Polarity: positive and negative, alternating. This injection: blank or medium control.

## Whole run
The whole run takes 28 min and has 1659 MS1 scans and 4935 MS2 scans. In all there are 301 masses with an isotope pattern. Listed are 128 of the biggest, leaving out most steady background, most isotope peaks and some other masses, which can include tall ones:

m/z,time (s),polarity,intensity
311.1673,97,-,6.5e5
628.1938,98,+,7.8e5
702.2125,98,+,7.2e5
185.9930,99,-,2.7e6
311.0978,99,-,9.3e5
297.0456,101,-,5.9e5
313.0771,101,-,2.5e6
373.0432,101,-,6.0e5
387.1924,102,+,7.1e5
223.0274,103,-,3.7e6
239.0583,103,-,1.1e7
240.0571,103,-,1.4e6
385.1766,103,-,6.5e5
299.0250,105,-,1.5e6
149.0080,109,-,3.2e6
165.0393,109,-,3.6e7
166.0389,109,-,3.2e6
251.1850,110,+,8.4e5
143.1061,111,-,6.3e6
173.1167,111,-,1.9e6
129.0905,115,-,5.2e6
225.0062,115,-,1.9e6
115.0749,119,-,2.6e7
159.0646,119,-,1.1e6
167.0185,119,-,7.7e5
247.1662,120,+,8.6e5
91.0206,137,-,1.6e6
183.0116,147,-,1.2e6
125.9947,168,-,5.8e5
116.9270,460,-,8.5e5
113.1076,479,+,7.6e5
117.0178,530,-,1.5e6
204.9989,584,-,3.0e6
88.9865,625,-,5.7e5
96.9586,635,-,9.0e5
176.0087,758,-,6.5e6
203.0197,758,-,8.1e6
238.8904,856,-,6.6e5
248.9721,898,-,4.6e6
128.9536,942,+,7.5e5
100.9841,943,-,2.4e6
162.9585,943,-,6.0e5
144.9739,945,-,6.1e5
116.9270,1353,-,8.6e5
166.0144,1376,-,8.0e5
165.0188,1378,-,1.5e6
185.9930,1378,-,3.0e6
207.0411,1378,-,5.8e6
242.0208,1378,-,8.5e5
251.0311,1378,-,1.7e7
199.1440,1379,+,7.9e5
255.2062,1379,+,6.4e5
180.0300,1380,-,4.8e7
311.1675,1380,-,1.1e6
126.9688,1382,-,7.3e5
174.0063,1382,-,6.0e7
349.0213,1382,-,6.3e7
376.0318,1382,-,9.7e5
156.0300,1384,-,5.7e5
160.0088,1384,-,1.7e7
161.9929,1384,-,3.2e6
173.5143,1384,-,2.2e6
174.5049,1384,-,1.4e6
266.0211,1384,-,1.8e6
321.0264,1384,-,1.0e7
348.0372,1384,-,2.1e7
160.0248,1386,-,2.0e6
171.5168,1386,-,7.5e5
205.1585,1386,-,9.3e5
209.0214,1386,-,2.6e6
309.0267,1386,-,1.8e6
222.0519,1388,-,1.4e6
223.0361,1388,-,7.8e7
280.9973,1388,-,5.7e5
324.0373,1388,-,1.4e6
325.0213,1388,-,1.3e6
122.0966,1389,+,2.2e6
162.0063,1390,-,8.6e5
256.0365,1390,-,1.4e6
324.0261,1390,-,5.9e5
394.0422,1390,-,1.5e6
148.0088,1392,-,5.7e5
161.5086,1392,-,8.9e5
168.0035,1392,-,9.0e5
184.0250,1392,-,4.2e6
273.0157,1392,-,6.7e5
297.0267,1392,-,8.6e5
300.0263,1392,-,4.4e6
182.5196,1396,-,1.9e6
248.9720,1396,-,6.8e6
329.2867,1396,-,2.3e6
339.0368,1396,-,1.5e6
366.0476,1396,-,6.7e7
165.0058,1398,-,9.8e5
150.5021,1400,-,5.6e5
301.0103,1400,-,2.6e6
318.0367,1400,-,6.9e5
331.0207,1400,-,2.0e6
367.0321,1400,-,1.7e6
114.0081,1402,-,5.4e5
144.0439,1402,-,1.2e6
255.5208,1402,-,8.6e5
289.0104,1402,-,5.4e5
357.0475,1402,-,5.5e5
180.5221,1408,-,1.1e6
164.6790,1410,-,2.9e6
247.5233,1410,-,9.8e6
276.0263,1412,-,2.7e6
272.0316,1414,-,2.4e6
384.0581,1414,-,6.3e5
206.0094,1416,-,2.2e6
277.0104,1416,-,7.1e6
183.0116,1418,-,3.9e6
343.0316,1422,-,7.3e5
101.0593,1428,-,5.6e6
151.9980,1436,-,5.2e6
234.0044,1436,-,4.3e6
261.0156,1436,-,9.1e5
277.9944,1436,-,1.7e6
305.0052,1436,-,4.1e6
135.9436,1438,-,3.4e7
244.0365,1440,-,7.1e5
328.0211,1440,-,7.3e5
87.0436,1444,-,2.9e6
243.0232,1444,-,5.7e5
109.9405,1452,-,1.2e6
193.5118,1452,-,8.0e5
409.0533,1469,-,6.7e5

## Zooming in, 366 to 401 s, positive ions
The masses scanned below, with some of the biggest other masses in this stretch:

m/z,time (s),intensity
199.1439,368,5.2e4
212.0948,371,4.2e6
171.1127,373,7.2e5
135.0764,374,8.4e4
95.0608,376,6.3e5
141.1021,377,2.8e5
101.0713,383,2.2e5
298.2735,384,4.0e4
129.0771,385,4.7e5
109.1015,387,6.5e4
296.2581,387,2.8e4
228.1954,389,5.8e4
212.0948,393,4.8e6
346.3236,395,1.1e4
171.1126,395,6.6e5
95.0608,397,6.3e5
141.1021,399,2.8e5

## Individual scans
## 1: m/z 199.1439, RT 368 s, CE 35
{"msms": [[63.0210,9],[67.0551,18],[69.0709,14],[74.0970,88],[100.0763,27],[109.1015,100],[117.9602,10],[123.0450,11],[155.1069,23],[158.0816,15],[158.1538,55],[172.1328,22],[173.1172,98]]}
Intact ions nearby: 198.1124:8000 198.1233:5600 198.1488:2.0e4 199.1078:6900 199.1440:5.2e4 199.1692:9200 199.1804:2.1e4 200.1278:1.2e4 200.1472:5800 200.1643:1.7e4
Fragment formulas: 155.1069 C9H15O2+, 109.1015 C8H13+, 100.0763 C5H10NO+, 74.0970 C4H12N+. Composition C10H19N2O2+; not identified further.

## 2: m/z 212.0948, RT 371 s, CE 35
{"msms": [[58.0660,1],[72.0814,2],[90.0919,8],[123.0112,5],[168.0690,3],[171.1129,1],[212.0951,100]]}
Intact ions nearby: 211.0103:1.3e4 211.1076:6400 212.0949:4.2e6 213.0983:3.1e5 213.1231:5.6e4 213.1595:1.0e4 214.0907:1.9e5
Assigned ions: 123.0112 C3H7O3S+, 90.0919 C4H12NO+. Composition C7H18NO4S+; not identified further. Class: Organic sulfonic acids and derivatives.

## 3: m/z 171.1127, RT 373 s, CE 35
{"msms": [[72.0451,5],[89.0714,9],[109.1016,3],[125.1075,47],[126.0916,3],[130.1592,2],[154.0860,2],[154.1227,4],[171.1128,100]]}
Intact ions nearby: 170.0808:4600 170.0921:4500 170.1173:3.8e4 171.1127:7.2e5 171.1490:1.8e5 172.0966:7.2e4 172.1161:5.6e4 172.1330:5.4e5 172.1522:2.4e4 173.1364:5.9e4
Composition C8H15N2O2+; not identified further.
Chance of each structure for C8H14N2O2 [M+H]+:
- 2-methyl-5-propan-2-yl-2,5-dihydropyrazine-3,6-diol, CC1N=C(O)C(C(C)C)N=C1O (10%)
- 1,5-diazecane-2,6-dione, O=C1CCCCNC(=O)CCN1 (5%)
- none of these (85%)

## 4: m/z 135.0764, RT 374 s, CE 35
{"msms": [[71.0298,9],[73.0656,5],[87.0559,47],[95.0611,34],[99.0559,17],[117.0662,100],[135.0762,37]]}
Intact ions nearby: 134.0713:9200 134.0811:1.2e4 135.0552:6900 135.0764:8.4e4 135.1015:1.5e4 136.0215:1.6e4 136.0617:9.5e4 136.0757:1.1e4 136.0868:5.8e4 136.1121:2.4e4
Losses from the precursor: H2O to 117.0662, 2 H2O to 99.0559. Fragments: 117.0662 C4H9N2O2+, 87.0559 C3H7N2O+. Ion C4H11N2O3+, likely [M+H]+ of C4H10N2O3; structure open.

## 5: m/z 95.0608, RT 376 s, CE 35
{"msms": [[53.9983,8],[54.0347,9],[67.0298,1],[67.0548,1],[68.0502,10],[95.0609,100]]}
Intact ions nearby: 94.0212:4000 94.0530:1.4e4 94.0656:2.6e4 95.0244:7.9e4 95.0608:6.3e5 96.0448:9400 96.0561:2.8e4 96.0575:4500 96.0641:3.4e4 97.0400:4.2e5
Assigned ions: 68.0502 C4H6N+, 67.0298 C3H3N2+, 54.0347 C3H4N+. Composition C5H7N2+; not identified further.

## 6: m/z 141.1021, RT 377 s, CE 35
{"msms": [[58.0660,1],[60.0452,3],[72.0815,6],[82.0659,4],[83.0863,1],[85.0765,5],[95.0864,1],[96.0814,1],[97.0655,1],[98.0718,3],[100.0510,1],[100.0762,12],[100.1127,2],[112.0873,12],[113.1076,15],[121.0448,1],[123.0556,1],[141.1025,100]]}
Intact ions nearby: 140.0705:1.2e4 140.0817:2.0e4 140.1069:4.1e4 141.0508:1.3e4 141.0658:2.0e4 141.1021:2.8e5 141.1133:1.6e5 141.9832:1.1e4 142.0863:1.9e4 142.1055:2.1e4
Assigned ions: 113.1076 C6H13N2+, 100.0762 C5H10NO+, 85.0765 C4H9N2+, 72.0815 C4H10N+. Composition C7H13N2O+; not identified further.

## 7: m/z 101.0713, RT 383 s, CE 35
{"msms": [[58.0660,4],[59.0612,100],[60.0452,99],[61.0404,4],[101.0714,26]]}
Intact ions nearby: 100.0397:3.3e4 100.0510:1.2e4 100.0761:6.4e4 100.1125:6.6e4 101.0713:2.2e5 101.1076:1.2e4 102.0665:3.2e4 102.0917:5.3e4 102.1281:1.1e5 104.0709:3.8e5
Composition C4H9N2O+; not identified further.

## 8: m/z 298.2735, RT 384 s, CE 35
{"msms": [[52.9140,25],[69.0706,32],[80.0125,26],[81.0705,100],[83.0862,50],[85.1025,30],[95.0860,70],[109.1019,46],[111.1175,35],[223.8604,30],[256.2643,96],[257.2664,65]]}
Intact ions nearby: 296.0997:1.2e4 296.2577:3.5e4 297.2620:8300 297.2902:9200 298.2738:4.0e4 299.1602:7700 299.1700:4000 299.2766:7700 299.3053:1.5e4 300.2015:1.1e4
Composition C18H36NO2+; not identified further.

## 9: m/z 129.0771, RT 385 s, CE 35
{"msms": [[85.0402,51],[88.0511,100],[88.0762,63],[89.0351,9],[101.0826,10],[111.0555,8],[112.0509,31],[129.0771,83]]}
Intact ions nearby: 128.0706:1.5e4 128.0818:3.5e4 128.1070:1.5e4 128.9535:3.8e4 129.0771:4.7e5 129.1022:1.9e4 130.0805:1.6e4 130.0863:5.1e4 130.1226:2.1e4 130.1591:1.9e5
Assigned ions: 112.0509 C4H6N3O+, 85.0402 C3H5N2O+. Composition C4H9N4O+; not identified further. Class: Carboxylic acids and derivatives.

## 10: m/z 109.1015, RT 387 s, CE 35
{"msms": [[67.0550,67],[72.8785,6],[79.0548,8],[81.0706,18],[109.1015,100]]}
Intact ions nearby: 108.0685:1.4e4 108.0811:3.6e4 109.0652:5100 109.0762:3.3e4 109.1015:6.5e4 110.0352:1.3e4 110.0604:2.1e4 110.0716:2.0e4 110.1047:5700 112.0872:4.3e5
Fragment formulas: 81.0706 C6H9+, 67.0550 C5H7+. Composition C8H13+; not identified further.

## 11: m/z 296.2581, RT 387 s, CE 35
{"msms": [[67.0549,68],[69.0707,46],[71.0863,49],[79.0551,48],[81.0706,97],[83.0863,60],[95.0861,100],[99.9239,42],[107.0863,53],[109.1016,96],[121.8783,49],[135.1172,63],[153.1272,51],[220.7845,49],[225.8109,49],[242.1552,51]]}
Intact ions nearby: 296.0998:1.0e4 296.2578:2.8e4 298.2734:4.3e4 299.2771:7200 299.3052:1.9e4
Assigned ions: 109.1016 C8H13+, 95.0861 C7H11+, 81.0706 C6H9+, 67.0549 C5H7+. Composition C18H34NO2+; not identified further. Class: Fatty Acyls.

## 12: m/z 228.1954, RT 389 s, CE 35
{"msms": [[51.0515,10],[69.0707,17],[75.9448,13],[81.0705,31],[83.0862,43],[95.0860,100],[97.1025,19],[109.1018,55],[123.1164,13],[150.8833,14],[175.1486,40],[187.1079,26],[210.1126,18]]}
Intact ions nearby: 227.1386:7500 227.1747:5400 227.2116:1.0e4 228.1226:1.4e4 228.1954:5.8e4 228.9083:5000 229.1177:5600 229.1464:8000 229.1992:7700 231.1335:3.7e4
Composition C13H26NO2+; not identified further.

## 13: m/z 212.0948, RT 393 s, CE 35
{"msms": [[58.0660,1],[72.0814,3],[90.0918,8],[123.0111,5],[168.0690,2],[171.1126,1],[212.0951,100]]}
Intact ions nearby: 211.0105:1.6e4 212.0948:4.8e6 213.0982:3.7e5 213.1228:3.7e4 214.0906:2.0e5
Composition C7H18NO4S+; not identified further. Class: Organic sulfonic acids and derivatives.

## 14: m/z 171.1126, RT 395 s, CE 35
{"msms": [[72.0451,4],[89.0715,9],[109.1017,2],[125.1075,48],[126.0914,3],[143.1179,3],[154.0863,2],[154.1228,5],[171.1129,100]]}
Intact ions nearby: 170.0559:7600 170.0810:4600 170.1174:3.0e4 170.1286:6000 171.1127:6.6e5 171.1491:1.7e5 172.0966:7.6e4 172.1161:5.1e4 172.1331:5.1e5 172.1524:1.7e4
Composition C8H15N2O2+; not identified further.
Chance of each structure for C8H14N2O2 [M+H]+:
- 2-methyl-5-propan-2-yl-2,5-dihydropyrazine-3,6-diol, CC1N=C(O)C(C(C)C)N=C1O (10%)
- 1,5-diazecane-2,6-dione, O=C1CCCCNC(=O)CCN1 (5%)
- none of these (85%)

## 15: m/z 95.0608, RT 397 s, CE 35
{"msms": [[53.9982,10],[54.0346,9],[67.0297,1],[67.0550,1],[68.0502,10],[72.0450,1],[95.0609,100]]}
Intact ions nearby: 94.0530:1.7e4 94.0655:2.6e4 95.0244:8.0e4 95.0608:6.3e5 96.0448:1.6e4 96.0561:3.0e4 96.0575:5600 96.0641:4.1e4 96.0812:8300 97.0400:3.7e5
Losses from the precursor: HCN to 68.0502, C2H4 to 67.0297. Peaks explained: 68.0502 C4H6N+, 54.0346 C3H4N+. Composition C5H7N2+; not identified further.

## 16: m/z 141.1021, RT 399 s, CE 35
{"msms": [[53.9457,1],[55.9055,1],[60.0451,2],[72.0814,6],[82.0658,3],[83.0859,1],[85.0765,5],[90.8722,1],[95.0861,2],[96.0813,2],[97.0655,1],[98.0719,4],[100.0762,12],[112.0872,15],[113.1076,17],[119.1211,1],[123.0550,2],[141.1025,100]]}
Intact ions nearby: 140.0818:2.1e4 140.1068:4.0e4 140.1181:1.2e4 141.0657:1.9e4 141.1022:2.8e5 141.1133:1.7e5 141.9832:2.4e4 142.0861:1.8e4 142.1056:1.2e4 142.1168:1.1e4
Composition C7H13N2O+; not identified further.

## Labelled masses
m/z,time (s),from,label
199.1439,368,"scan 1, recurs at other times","C10H19N2O2+ (perhaps background, or a peak's tail)"
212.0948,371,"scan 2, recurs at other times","C7H18NO4S+ (perhaps background, or a peak's tail)"
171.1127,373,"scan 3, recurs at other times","C8H15N2O2+ (perhaps background, or a peak's tail)"
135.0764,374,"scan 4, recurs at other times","probably C4H10N2O3 [M+H]+ (perhaps background, or a peak's tail)"
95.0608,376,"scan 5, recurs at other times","C5H7N2+ (perhaps background, or a peak's tail)"
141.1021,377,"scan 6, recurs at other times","C7H13N2O+ (perhaps background, or a peak's tail)"
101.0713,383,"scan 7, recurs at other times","C4H9N2O+ (perhaps background, or a peak's tail)"
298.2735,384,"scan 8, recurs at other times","C18H36NO2+ (perhaps background, or a peak's tail)"
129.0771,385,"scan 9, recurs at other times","C4H9N4O+ (perhaps background, or a peak's tail)"
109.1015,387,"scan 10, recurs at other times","C8H13+ (perhaps background, or a peak's tail)"
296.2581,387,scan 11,C18H34NO2+
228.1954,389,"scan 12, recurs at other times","C13H26NO2+ (perhaps background, or a peak's tail)"
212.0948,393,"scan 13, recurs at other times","C7H18NO4S+ (perhaps background, or a peak's tail)"
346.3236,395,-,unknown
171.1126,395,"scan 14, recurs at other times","C8H15N2O2+ (perhaps background, or a peak's tail)"
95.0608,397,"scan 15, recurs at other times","C5H7N2+ (perhaps background, or a peak's tail)"
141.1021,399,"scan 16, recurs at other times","C7H13N2O+ (perhaps background, or a peak's tail)"